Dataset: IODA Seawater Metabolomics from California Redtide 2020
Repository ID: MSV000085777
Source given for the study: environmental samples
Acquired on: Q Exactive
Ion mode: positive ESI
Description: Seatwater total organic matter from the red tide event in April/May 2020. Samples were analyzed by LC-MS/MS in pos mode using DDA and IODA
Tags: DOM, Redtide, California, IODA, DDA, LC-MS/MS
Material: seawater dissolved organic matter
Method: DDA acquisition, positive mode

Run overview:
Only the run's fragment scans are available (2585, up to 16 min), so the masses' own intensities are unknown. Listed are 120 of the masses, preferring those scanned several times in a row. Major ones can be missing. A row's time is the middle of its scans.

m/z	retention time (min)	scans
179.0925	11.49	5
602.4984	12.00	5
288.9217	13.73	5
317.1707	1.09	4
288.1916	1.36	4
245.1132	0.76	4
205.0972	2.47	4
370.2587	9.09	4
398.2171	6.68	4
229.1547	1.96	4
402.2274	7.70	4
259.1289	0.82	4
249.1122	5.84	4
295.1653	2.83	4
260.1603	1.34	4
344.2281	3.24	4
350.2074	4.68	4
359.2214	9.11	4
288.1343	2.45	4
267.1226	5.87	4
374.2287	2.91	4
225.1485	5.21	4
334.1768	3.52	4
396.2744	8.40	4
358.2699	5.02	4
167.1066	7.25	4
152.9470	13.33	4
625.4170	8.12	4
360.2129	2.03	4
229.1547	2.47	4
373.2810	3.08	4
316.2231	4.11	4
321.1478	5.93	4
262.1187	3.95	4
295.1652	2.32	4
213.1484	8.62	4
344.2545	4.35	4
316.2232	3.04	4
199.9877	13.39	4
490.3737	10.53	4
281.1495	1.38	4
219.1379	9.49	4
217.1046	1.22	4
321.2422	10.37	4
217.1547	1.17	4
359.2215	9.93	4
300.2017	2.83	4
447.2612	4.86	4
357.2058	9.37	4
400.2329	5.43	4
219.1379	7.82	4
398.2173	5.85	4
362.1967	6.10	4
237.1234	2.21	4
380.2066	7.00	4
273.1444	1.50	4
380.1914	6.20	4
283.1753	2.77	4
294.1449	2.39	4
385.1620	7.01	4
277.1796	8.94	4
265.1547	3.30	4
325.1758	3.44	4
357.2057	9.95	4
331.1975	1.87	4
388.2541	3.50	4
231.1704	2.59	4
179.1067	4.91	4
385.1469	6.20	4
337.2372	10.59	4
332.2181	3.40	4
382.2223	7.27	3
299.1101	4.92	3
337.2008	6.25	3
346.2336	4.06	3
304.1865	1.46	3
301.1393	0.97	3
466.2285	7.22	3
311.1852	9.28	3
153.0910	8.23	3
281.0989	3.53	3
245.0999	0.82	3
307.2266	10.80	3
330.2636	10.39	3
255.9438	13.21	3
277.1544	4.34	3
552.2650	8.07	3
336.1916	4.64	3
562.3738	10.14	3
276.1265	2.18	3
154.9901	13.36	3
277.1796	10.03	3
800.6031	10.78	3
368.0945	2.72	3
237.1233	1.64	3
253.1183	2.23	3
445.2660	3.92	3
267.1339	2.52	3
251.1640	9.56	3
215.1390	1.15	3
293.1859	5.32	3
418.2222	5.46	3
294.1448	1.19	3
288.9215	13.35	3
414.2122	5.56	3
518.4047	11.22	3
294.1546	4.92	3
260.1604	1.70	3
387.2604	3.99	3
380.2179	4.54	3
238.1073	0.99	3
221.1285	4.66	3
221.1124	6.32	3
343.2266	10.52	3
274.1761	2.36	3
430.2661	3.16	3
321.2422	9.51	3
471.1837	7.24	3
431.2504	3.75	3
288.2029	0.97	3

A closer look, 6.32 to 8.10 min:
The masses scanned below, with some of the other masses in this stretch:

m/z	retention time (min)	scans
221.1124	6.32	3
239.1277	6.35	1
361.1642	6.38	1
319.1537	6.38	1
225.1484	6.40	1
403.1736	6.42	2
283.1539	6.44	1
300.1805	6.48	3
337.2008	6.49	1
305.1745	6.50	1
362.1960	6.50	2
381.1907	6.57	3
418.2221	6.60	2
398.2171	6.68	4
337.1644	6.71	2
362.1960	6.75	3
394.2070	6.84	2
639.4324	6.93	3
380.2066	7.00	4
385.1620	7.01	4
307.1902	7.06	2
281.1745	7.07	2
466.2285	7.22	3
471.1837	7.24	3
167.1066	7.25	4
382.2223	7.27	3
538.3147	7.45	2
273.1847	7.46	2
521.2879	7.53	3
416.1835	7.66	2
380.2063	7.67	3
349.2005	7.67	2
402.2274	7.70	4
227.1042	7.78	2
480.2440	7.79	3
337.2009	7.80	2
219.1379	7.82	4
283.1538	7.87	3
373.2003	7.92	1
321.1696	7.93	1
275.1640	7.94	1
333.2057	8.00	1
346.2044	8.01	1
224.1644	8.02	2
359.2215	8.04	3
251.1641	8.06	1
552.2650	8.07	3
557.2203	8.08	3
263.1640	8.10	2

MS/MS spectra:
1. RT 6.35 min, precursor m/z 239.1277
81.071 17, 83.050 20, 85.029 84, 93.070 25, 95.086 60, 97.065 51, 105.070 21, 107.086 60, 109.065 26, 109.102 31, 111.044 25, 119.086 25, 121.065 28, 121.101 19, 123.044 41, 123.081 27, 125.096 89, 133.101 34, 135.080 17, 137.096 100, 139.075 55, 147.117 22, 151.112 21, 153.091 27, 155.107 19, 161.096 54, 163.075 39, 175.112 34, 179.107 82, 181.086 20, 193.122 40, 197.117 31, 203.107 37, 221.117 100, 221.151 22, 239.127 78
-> C13H19O4+; most likely C13H18O4 as [M+H]+. No structure assigned. Estimated probability 0.96.
Annotated peaks:
  81.071 = C6H9+
  83.050 = C5H7O+
  85.029 = C4H5O2+
  93.070 = C7H9+
  95.086 = C7H11+
  97.065 = C6H9O+
  105.070 = C8H9+
  107.086 = C8H11+
  109.065 = C7H9O+
  109.102 = C8H13+
  111.044 = C6H7O2+
  119.086 = C9H11+
  121.065 = C8H9O+
  123.044 = C7H7O2+
  123.081 = C8H11O+
  125.096 = C8H13O+
  135.080 = C9H11O+
  137.096 = C9H13O+
  139.075 = C8H11O2+
  147.117 = C11H15+ (C2H4O4 lost)
  151.112 = C10H15O+ (C3H4O3 lost)
  153.091 = C9H13O2+ (C4H6O2 lost)
  155.107 = C9H15O2+ (C4H4O2 lost)
  161.096 = C11H13O+ (C2H6O3 lost)
  163.075 = C10H11O2+ (C3H8O2 lost)
  175.112 = C12H15O+ (CH2O2 + H2O lost)
  179.107 = C11H15O2+ (C2H4O2 lost)
  181.086 = C10H13O3+ (C3H6O lost)
  193.122 = C12H17O2+ (CH2O2 lost)
  197.117 = C11H17O3+ (C2H2O lost)
  203.107 = C13H15O2+ (2 H2O lost)
  221.117 = C13H17O3+ (H2O lost)
  239.127 = C13H19O4+ (precursor)

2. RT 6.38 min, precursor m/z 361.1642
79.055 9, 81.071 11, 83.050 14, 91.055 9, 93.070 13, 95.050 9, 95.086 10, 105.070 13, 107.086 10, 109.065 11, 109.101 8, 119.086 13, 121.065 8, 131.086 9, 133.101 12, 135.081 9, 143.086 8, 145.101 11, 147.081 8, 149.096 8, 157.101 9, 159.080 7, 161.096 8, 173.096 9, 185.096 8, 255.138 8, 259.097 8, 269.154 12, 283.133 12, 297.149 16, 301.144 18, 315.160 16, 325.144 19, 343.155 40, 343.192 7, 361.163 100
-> Composition C20H25O6+; not identified further. Estimated probability 0.94.
Annotated peaks:
  79.055 = C6H7+
  81.071 = C6H9+
  83.050 = C5H7O+
  91.055 = C7H7+
  93.070 = C7H9+
  95.050 = C6H7O+
  95.086 = C7H11+
  105.070 = C8H9+
  107.086 = C8H11+
  109.065 = C7H9O+
  109.101 = C8H13+
  119.086 = C9H11+
  121.065 = C8H9O+
  135.081 = C9H11O+
  143.086 = C11H11+
  147.081 = C10H11O+
  149.096 = C10H13O+
  157.101 = C12H13+
  159.080 = C11H11O+
  161.096 = C11H13O+
  173.096 = C12H13O+
  185.096 = C13H13O+
  255.138 = C17H19O2+
  259.097 = C15H15O4+
  269.154 = C18H21O2+ (C2H4O4 lost)
  283.133 = C18H19O3+ (C2H6O3 lost)
  297.149 = C19H21O3+ (CH2O2 + H2O lost)
  301.144 = C18H21O4+ (C2H4O2 lost)
  315.160 = C19H23O4+ (CH2O2 lost)
  325.144 = C20H21O4+ (2 H2O lost)
  343.155 = C20H23O5+ (H2O lost)
  361.163 = C20H25O6+ (precursor)

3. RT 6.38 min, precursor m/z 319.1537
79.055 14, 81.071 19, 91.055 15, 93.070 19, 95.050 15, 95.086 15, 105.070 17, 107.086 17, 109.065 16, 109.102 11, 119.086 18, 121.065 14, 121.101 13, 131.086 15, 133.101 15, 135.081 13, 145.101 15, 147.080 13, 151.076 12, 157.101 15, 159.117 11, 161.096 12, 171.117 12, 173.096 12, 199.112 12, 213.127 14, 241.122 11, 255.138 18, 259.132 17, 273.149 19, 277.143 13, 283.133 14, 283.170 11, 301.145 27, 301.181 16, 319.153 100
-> Composition C18H23O5+; not identified further. Estimated probability 1.00.
Annotated peaks:
  79.055 = C6H7+
  81.071 = C6H9+
  91.055 = C7H7+
  93.070 = C7H9+
  95.050 = C6H7O+
  95.086 = C7H11+
  105.070 = C8H9+
  107.086 = C8H11+
  109.065 = C7H9O+
  109.102 = C8H13+
  119.086 = C9H11+
  121.065 = C8H9O+
  135.081 = C9H11O+
  147.080 = C10H11O+
  151.076 = C9H11O2+
  157.101 = C12H13+
  159.117 = C12H15+
  161.096 = C11H13O+
  171.117 = C13H15+
  173.096 = C12H13O+
  199.112 = C14H15O+
  213.127 = C15H17O+
  255.138 = C17H19O2+ (CH2O2 + H2O lost)
  273.149 = C17H21O3+ (CH2O2 lost)
  277.143 = C16H21O4+ (C2H2O lost)
  283.133 = C18H19O3+ (2 H2O lost)
  301.145 = C18H21O4+ (H2O lost)
  319.153 = C18H23O5+ (precursor)

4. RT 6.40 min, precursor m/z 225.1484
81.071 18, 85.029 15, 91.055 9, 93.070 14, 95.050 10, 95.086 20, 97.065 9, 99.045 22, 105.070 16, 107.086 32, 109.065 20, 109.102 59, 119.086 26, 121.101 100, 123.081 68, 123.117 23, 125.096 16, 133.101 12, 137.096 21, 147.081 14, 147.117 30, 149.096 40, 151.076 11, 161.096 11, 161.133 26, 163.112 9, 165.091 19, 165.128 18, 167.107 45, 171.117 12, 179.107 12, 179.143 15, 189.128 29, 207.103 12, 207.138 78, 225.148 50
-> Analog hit: 7-methylidene-10-oxo-4-propan-2-ylundec-5-enoic acid | C=C(C=CC(CCC(=O)O)C(C)C)CCC(C)=O | [M+H]+ | delta -28.0313 | -C2H4. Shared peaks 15, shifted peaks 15. Likely C13H20O3, observed as [M+H]+. Treat the relationship as a lead only.
Annotated peaks:
  81.071 = C6H9+
  91.055 = C7H7+
  93.070 = C7H9+
  95.050 = C6H7O+
  95.086 = C7H11+
  97.065 = C6H9O+
  99.045 = C5H7O2+
  105.070 = C8H9+
  107.086 = C8H11+
  109.065 = C7H9O+
  109.102 = C8H13+
  119.086 = C9H11+
  123.081 = C8H11O+
  137.096 = C9H13O+ (C4H8O2 lost)
  147.081 = C10H11O+
  147.117 = C11H15+ (C2H6O3 lost)
  149.096 = C10H13O+ (C3H8O2 lost)
  151.076 = C9H11O2+ (C4H10O lost)
  161.096 = C11H13O+
  161.133 = C12H17+ (CH2O2 + H2O lost)
  165.091 = C10H13O2+ (C3H8O lost)
  165.128 = C11H17O+ (C2H4O2 lost)
  167.107 = C10H15O2+ (C3H6O lost)
  171.117 = C13H15+ (3 H2O lost)
  179.107 = C11H15O2+ (C2H6O lost)
  189.128 = C13H17O+ (2 H2O lost)
  207.138 = C13H19O2+ (H2O lost)
  225.148 = C13H21O3+ (precursor)

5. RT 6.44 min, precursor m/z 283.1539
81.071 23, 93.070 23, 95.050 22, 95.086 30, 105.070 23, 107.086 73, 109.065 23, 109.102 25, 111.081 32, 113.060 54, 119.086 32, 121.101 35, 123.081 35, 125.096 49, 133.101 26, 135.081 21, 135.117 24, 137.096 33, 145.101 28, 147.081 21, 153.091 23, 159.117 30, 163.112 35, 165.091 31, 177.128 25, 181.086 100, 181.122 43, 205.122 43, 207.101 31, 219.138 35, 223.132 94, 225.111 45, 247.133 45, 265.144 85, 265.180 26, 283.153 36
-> Composition C15H23O5+; not identified further. Estimated probability 1.00.
Annotated peaks:
  81.071 = C6H9+
  93.070 = C7H9+
  95.050 = C6H7O+
  95.086 = C7H11+
  105.070 = C8H9+
  107.086 = C8H11+
  109.065 = C7H9O+
  109.102 = C8H13+
  111.081 = C7H11O+
  113.060 = C6H9O2+
  119.086 = C9H11+
  123.081 = C8H11O+
  125.096 = C8H13O+
  135.081 = C9H11O+
  135.117 = C10H15+
  137.096 = C9H13O+
  147.081 = C10H11O+
  153.091 = C9H13O2+
  159.117 = C12H15+
  163.112 = C11H15O+
  165.091 = C10H13O2+
  177.128 = C12H17O+
  181.086 = C10H13O3+
  181.122 = C11H17O2+
  205.122 = C13H17O2+ (C2H6O3 lost)
  207.101 = C12H15O3+ (C3H8O2 lost)
  219.138 = C14H19O2+ (CH2O2 + H2O lost)
  223.132 = C13H19O3+ (C2H4O2 lost)
  247.133 = C15H19O3+ (2 H2O lost)
  265.144 = C15H21O4+ (H2O lost)
  283.153 = C15H23O5+ (precursor)

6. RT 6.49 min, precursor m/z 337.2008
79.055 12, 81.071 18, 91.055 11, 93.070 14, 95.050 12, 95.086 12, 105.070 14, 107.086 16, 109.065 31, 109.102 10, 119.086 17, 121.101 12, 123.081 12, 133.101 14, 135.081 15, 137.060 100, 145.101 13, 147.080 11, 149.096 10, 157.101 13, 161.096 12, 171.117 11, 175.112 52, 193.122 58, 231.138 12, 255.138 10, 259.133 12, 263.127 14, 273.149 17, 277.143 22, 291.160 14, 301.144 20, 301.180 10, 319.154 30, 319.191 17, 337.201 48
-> Ion formula probably C19H29O5+. Estimated probability 0.80.
Annotated peaks:
  79.055 = C6H7+
  81.071 = C6H9+
  91.055 = C7H7+
  93.070 = C7H9+
  95.050 = C6H7O+
  95.086 = C7H11+
  105.070 = C8H9+
  107.086 = C8H11+
  109.065 = C7H9O+
  109.102 = C8H13+
  119.086 = C9H11+
  123.081 = C8H11O+
  135.081 = C9H11O+
  137.060 = C8H9O2+
  147.080 = C10H11O+
  149.096 = C10H13O+
  157.101 = C12H13+
  161.096 = C11H13O+
  171.117 = C13H15+
  175.112 = C12H15O+
  193.122 = C12H17O2+
  231.138 = C15H19O2+
  255.138 = C17H19O2+
  259.133 = C16H19O3+
  263.127 = C15H19O4+ (C4H10O lost)
  273.149 = C17H21O3+
  277.143 = C16H21O4+ (C3H8O lost)
  291.160 = C17H23O4+ (C2H6O lost)
  301.180 = C19H25O3+ (2 H2O lost)
  319.191 = C19H27O4+ (H2O lost)
  337.201 = C19H29O5+ (precursor)

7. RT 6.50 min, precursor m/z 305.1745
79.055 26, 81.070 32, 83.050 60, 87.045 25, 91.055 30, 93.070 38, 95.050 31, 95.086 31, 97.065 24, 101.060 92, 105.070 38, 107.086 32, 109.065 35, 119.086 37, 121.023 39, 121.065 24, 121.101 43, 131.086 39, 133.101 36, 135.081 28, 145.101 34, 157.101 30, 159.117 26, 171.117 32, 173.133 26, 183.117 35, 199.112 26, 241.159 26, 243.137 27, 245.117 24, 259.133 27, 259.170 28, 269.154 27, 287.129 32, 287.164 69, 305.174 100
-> Composition C18H25O4+; not identified further. Estimated probability 0.99.
Annotated peaks:
  79.055 = C6H7+
  81.070 = C6H9+
  83.050 = C5H7O+
  87.045 = C4H7O2+
  91.055 = C7H7+
  93.070 = C7H9+
  95.050 = C6H7O+
  95.086 = C7H11+
  97.065 = C6H9O+
  101.060 = C5H9O2+
  105.070 = C8H9+
  107.086 = C8H11+
  109.065 = C7H9O+
  119.086 = C9H11+
  121.065 = C8H9O+
  135.081 = C9H11O+
  157.101 = C12H13+
  159.117 = C12H15+
  171.117 = C13H15+
  173.133 = C13H17+
  183.117 = C14H15+
  199.112 = C14H15O+
  241.159 = C17H21O+ (CH2O2 + H2O lost)
  243.137 = C16H19O2+ (C2H6O2 lost)
  245.117 = C15H17O3+ (C3H8O lost)
  259.133 = C16H19O3+ (C2H6O lost)
  259.170 = C17H23O2+ (CH2O2 lost)
  269.154 = C18H21O2+ (2 H2O lost)
  287.164 = C18H23O3+ (H2O lost)
  305.174 = C18H25O4+ (precursor)

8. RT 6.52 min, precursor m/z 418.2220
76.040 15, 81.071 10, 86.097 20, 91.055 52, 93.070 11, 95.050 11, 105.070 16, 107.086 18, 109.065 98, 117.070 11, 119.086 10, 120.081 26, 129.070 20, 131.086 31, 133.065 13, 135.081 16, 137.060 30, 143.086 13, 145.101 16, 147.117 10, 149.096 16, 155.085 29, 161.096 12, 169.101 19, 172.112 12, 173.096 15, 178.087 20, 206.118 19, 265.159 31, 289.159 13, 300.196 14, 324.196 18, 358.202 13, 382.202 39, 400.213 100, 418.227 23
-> Composition C23H32NO6+; not identified further. Estimated probability 0.99.
Annotated peaks:
  76.040 = C2H6NO2+
  81.071 = C6H9+
  86.097 = C5H12N+
  91.055 = C7H7+
  93.070 = C7H9+
  95.050 = C6H7O+
  105.070 = C8H9+
  107.086 = C8H11+
  109.065 = C7H9O+
  117.070 = C9H9+
  119.086 = C9H11+
  120.081 = C8H10N+
  129.070 = C10H9+
  133.065 = C9H9O+
  135.081 = C9H11O+
  137.060 = C8H9O2+
  143.086 = C11H11+
  147.117 = C11H15+
  149.096 = C10H13O+
  155.085 = C12H11+
  161.096 = C11H13O+
  169.101 = C13H13+
  172.112 = C12H14N+
  173.096 = C12H13O+
  178.087 = C10H12NO2+
  206.118 = C12H16NO2+
  265.159 = C19H21O+
  289.159 = C21H21O+
  300.196 = C19H26NO2+
  324.196 = C21H26NO2+ (C2H6O4 lost)
  358.202 = C21H28NO4+ (C2H4O2 lost)
  382.202 = C23H28NO4+ (2 H2O lost)
  400.213 = C23H30NO5+ (H2O lost)
  418.227 = C23H32NO6+ (precursor)

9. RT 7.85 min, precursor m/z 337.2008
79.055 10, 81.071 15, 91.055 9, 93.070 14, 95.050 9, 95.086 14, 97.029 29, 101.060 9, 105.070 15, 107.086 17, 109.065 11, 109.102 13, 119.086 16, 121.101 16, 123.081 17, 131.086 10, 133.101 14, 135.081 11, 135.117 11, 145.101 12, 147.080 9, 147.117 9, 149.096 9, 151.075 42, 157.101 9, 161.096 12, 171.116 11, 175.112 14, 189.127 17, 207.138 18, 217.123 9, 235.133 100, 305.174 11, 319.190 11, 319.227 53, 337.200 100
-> Composition C19H29O5+; not identified further. Estimated probability 1.00.
Annotated peaks:
  79.055 = C6H7+
  81.071 = C6H9+
  91.055 = C7H7+
  93.070 = C7H9+
  95.050 = C6H7O+
  95.086 = C7H11+
  97.029 = C5H5O2+
  101.060 = C5H9O2+
  105.070 = C8H9+
  107.086 = C8H11+
  109.065 = C7H9O+
  109.102 = C8H13+
  119.086 = C9H11+
  123.081 = C8H11O+
  135.081 = C9H11O+
  135.117 = C10H15+
  147.080 = C10H11O+
  147.117 = C11H15+
  149.096 = C10H13O+
  151.075 = C9H11O2+
  157.101 = C12H13+
  161.096 = C11H13O+
  171.116 = C13H15+
  175.112 = C12H15O+
  189.127 = C13H17O+
  207.138 = C13H19O2+
  217.123 = C14H17O2+
  235.133 = C14H19O3+
  319.190 = C19H27O4+ (H2O lost)
  337.200 = C19H29O5+ (precursor)

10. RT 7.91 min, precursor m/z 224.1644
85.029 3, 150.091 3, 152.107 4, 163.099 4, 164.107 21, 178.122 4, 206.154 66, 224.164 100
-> Composition C13H22NO2+; not identified further. Estimated probability 0.99.
Annotated peaks:
  85.029 = C4H5O2+
  150.091 = C9H12NO+ (C4H10O lost)
  152.107 = C9H14NO+ (C4H8O lost)
  164.107 = C10H14NO+ (C3H8O lost)
  178.122 = C11H16NO+ (C2H6O lost)
  206.154 = C13H20NO+ (H2O lost)
  224.164 = C13H22NO2+ (precursor)

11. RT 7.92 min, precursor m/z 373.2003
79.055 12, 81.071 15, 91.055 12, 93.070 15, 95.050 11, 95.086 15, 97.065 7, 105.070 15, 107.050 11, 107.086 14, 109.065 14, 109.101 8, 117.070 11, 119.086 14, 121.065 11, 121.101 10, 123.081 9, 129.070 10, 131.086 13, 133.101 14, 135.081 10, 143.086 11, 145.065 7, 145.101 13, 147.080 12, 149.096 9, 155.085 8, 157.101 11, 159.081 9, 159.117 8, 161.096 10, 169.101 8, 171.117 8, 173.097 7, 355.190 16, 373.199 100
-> Composition C22H29O5+; not identified further. Estimated probability 1.00.
Annotated peaks:
  79.055 = C6H7+
  81.071 = C6H9+
  91.055 = C7H7+
  93.070 = C7H9+
  95.050 = C6H7O+
  95.086 = C7H11+
  97.065 = C6H9O+
  105.070 = C8H9+
  107.050 = C7H7O+
  107.086 = C8H11+
  109.065 = C7H9O+
  109.101 = C8H13+
  117.070 = C9H9+
  119.086 = C9H11+
  121.065 = C8H9O+
  123.081 = C8H11O+
  129.070 = C10H9+
  135.081 = C9H11O+
  143.086 = C11H11+
  145.065 = C10H9O+
  147.080 = C10H11O+
  149.096 = C10H13O+
  155.085 = C12H11+
  157.101 = C12H13+
  159.081 = C11H11O+
  159.117 = C12H15+
  161.096 = C11H13O+
  169.101 = C13H13+
  171.117 = C13H15+
  173.097 = C12H13O+
  355.190 = C22H27O4+ (H2O lost)
  373.199 = C22H29O5+ (precursor)

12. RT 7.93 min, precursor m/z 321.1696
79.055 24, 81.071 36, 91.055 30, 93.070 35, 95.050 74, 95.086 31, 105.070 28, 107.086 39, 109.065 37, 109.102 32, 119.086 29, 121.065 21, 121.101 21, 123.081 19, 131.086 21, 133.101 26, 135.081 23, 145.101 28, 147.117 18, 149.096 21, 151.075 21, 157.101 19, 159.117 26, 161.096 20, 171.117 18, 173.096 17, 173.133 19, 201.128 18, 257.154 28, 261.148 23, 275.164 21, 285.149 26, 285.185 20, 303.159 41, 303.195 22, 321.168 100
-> Composition C18H25O5+; not identified further. Estimated probability 1.00.
Annotated peaks:
  79.055 = C6H7+
  81.071 = C6H9+
  91.055 = C7H7+
  93.070 = C7H9+
  95.050 = C6H7O+
  95.086 = C7H11+
  105.070 = C8H9+
  107.086 = C8H11+
  109.065 = C7H9O+
  109.102 = C8H13+
  119.086 = C9H11+
  121.065 = C8H9O+
  123.081 = C8H11O+
  135.081 = C9H11O+
  147.117 = C11H15+
  149.096 = C10H13O+
  151.075 = C9H11O2+
  157.101 = C12H13+
  159.117 = C12H15+
  161.096 = C11H13O+
  171.117 = C13H15+
  173.096 = C12H13O+
  173.133 = C13H17+
  201.128 = C14H17O+
  257.154 = C17H21O2+ (CH2O2 + H2O lost)
  275.164 = C17H23O3+ (CH2O2 lost)
  285.149 = C18H21O3+ (2 H2O lost)
  303.159 = C18H23O4+ (H2O lost)
  321.168 = C18H25O5+ (precursor)

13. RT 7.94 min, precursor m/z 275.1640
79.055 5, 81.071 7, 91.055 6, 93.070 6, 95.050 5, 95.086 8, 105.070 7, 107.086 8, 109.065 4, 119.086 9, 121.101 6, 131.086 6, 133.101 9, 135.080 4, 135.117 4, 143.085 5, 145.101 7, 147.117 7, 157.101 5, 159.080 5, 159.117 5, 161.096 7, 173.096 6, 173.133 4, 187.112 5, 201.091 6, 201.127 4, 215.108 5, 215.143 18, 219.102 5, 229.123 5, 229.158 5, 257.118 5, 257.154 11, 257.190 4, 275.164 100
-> Composition C17H23O3+; not identified further. Estimated probability 0.99.
Annotated peaks:
  79.055 = C6H7+
  81.071 = C6H9+
  91.055 = C7H7+
  93.070 = C7H9+
  95.050 = C6H7O+
  95.086 = C7H11+
  105.070 = C8H9+
  107.086 = C8H11+
  109.065 = C7H9O+
  119.086 = C9H11+
  135.080 = C9H11O+
  135.117 = C10H15+
  143.085 = C11H11+
  147.117 = C11H15+
  157.101 = C12H13+
  159.080 = C11H11O+
  159.117 = C12H15+
  161.096 = C11H13O+
  173.096 = C12H13O+
  173.133 = C13H17+
  187.112 = C13H15O+ (C4H8O2 lost)
  201.091 = C13H13O2+ (C4H10O lost)
  201.127 = C14H17O+ (C3H6O2 lost)
  215.108 = C14H15O2+ (C3H8O lost)
  215.143 = C15H19O+ (C2H4O2 lost)
  219.102 = C13H15O3+ (C4H8 lost)
  229.123 = C15H17O2+ (C2H6O lost)
  229.158 = C16H21O+ (CH2O2 lost)
  257.154 = C17H21O2+ (H2O lost)
  275.164 = C17H23O3+ (precursor)

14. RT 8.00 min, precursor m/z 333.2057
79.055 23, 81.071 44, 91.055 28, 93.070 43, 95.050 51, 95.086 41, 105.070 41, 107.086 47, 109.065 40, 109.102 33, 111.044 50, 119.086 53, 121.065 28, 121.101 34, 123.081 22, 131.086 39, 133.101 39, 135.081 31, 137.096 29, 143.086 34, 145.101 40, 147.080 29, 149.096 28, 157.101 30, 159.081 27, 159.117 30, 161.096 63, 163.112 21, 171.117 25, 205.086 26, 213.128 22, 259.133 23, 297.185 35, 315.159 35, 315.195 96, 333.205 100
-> C20H29O4+; most likely C20H28O4 as [M+H]+. No structure assigned. Estimated probability 0.72.
Annotated peaks:
  79.055 = C6H7+
  81.071 = C6H9+
  91.055 = C7H7+
  93.070 = C7H9+
  95.050 = C6H7O+
  95.086 = C7H11+
  105.070 = C8H9+
  107.086 = C8H11+
  109.065 = C7H9O+
  109.102 = C8H13+
  111.044 = C6H7O2+
  119.086 = C9H11+
  121.065 = C8H9O+
  123.081 = C8H11O+
  135.081 = C9H11O+
  137.096 = C9H13O+
  143.086 = C11H11+
  147.080 = C10H11O+
  149.096 = C10H13O+
  157.101 = C12H13+
  159.081 = C11H11O+
  159.117 = C12H15+
  161.096 = C11H13O+
  163.112 = C11H15O+
  171.117 = C13H15+
  205.086 = C12H13O3+
  213.128 = C15H17O+
  259.133 = C16H19O3+ (C4H10O lost)
  297.185 = C20H25O2+ (2 H2O lost)
  315.195 = C20H27O3+ (H2O lost)
  333.205 = C20H29O4+ (precursor)

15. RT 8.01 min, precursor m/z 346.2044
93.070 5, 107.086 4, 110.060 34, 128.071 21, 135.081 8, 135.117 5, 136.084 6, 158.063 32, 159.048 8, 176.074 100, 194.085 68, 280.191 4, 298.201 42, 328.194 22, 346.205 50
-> Ion formula probably C17H32NO4S+. Estimated probability 0.87.
Annotated peaks:
  93.070 = C7H9+
  107.086 = C8H11+
  110.060 = C6H8NO+
  128.071 = C6H10NO2+
  135.081 = C9H11O+
  135.117 = C10H15+
  158.063 = C7H12NOS+
  159.048 = C7H11O2S+
  176.074 = C7H14NO2S+
  194.085 = C7H16NO3S+
  280.191 = C16H26NO3+
  298.201 = C16H28NO4+ (CH4S lost)
  328.194 = C17H30NO3S+ (H2O lost)
  346.205 = C17H32NO4S+ (precursor)

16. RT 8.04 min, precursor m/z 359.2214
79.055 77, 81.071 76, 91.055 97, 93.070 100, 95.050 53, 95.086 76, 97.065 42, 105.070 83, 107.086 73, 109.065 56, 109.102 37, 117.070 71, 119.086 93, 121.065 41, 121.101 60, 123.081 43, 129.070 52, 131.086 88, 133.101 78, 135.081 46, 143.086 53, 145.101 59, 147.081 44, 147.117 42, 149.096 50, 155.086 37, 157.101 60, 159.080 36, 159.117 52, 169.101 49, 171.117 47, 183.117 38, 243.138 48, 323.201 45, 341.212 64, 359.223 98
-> C22H31O4+; most likely C22H30O4 as [M+H]+. No structure assigned. Estimated probability 0.95.
Ranked candidates for C22H30O4 [M+H]+:
  Canrenoic acid, CC12CCC(=O)C=C1C=CC1C2CCC2(C)C1CCC2(O)CCC(=O)O, p=24%
  13-epi-13-J4-NeuroP, CCC1C(=O)C=CC1C=CC(O)CC=CCC=CCC=CCCC(=O)O, p=4%
  not listed, p=72%
Annotated peaks:
  79.055 = C6H7+
  81.071 = C6H9+
  91.055 = C7H7+
  93.070 = C7H9+
  95.050 = C6H7O+
  95.086 = C7H11+
  97.065 = C6H9O+
  105.070 = C8H9+
  107.086 = C8H11+
  109.065 = C7H9O+
  109.102 = C8H13+
  117.070 = C9H9+
  119.086 = C9H11+
  121.065 = C8H9O+
  123.081 = C8H11O+
  129.070 = C10H9+
  135.081 = C9H11O+
  143.086 = C11H11+
  147.081 = C10H11O+
  147.117 = C11H15+
  149.096 = C10H13O+
  155.086 = C12H11+
  157.101 = C12H13+
  159.080 = C11H11O+
  159.117 = C12H15+
  169.101 = C13H13+
  171.117 = C13H15+
  183.117 = C14H15+
  243.138 = C16H19O2+
  323.201 = C22H27O2+ (2 H2O lost)
  341.212 = C22H29O3+ (H2O lost)
  359.223 = C22H31O4+ (precursor)

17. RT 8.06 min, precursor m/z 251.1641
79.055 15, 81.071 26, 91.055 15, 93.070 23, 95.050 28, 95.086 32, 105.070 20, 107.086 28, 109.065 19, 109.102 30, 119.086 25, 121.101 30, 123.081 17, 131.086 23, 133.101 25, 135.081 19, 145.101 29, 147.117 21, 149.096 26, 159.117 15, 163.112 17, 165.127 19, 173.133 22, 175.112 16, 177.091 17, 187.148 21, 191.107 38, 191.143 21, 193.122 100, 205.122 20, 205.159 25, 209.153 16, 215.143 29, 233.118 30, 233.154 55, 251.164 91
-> Level 4: C15H23O3+.
Annotated peaks:
  79.055 = C6H7+
  81.071 = C6H9+
  91.055 = C7H7+
  93.070 = C7H9+
  95.050 = C6H7O+
  95.086 = C7H11+
  105.070 = C8H9+
  107.086 = C8H11+
  109.065 = C7H9O+
  109.102 = C8H13+
  119.086 = C9H11+
  123.081 = C8H11O+
  135.081 = C9H11O+
  147.117 = C11H15+
  149.096 = C10H13O+
  159.117 = C12H15+ (C3H8O3 lost)
  163.112 = C11H15O+ (C4H8O2 lost)
  165.127 = C11H17O+ (C4H6O2 lost)
  173.133 = C13H17+ (C2H6O3 lost)
  175.112 = C12H15O+ (C3H8O2 lost)
  177.091 = C11H13O2+ (C4H10O lost)
  187.148 = C14H19+ (CH2O2 + H2O lost)
  191.107 = C12H15O2+ (C3H8O lost)
  191.143 = C13H19O+ (C2H4O2 lost)
  193.122 = C12H17O2+ (C3H6O lost)
  205.122 = C13H17O2+ (C2H6O lost)
  205.159 = C14H21O+ (CH2O2 lost)
  209.153 = C13H21O2+ (C2H2O lost)
  215.143 = C15H19O+ (2 H2O lost)
  233.154 = C15H21O2+ (H2O lost)
  251.164 = C15H23O3+ (precursor)

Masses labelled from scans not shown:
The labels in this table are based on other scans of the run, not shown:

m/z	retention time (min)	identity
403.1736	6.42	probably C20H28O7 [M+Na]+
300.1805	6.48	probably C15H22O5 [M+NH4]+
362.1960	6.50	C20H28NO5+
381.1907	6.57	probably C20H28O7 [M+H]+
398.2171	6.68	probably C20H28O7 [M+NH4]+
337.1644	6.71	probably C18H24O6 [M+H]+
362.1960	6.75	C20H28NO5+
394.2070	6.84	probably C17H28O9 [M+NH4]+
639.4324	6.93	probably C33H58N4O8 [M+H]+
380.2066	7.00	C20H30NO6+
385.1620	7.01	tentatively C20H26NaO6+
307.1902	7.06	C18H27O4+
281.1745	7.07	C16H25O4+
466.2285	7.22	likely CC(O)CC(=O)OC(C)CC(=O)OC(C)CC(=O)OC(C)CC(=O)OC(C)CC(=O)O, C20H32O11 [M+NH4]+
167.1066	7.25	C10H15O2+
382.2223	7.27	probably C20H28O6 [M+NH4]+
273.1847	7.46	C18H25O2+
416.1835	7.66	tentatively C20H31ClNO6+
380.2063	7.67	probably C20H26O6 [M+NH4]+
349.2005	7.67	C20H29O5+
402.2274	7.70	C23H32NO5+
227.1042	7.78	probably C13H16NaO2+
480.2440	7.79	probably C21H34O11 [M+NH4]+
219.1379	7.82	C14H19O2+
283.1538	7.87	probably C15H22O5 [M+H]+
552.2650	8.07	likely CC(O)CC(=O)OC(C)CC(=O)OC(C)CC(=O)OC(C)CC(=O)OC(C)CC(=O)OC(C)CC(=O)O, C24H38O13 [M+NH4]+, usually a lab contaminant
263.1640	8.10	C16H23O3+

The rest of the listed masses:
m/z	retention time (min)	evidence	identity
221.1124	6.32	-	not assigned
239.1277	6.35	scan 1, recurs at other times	probably C13H18O4 [M+H]+ (perhaps background, or a peak's tail)
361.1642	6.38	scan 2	C20H25O6+
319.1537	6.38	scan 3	C18H23O5+
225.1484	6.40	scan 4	probably C13H20O3 [M+H]+
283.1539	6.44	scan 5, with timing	probably [M+H]+ of the molecule that gives 300.1805 (C15H22O5)
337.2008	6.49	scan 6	tentatively C19H29O5+
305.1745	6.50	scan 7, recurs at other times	C18H25O4+ (perhaps background, or a peak's tail)
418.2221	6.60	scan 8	C23H32NO6+
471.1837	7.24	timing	probably [M+Na]+ of the molecule that gives 466.2285 (C20H32O11)
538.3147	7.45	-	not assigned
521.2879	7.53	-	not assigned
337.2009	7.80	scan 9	C19H29O5+
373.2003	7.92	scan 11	C22H29O5+
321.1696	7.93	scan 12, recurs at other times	C18H25O5+ (perhaps background, or a peak's tail)
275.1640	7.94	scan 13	C17H23O3+
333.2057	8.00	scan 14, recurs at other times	probably C20H28O4 [M+H]+ (perhaps background, or a peak's tail)
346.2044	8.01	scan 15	tentatively C17H32NO4S+
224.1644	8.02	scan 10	C13H22NO2+
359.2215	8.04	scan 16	probably C22H30O4 [M+H]+
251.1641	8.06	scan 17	C15H23O3+
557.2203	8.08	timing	probably [M+Na]+ of the molecule that gives 552.2650 (C24H38O13), usually a lab contaminant

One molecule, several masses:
- At 6.48 min, 2 masses probably come from one molecule, C15H22O5: 300.1805 [M+NH4]+ and 283.1539 [M+H]+.
- At 7.22 min, 2 masses probably come from one molecule, likely CC(O)CC(=O)OC(C)CC(=O)OC(C)CC(=O)OC(C)CC(=O)OC(C)CC(=O)O (C20H32O11): 466.2285 [M+NH4]+ and 471.1837 [M+Na]+.
- At 8.07 min, 2 masses probably come from one molecule, likely CC(O)CC(=O)OC(C)CC(=O)OC(C)CC(=O)OC(C)CC(=O)OC(C)CC(=O)OC(C)CC(=O)O (C24H38O13), usually a lab contaminant: 552.2650 [M+NH4]+ and 557.2203 [M+Na]+.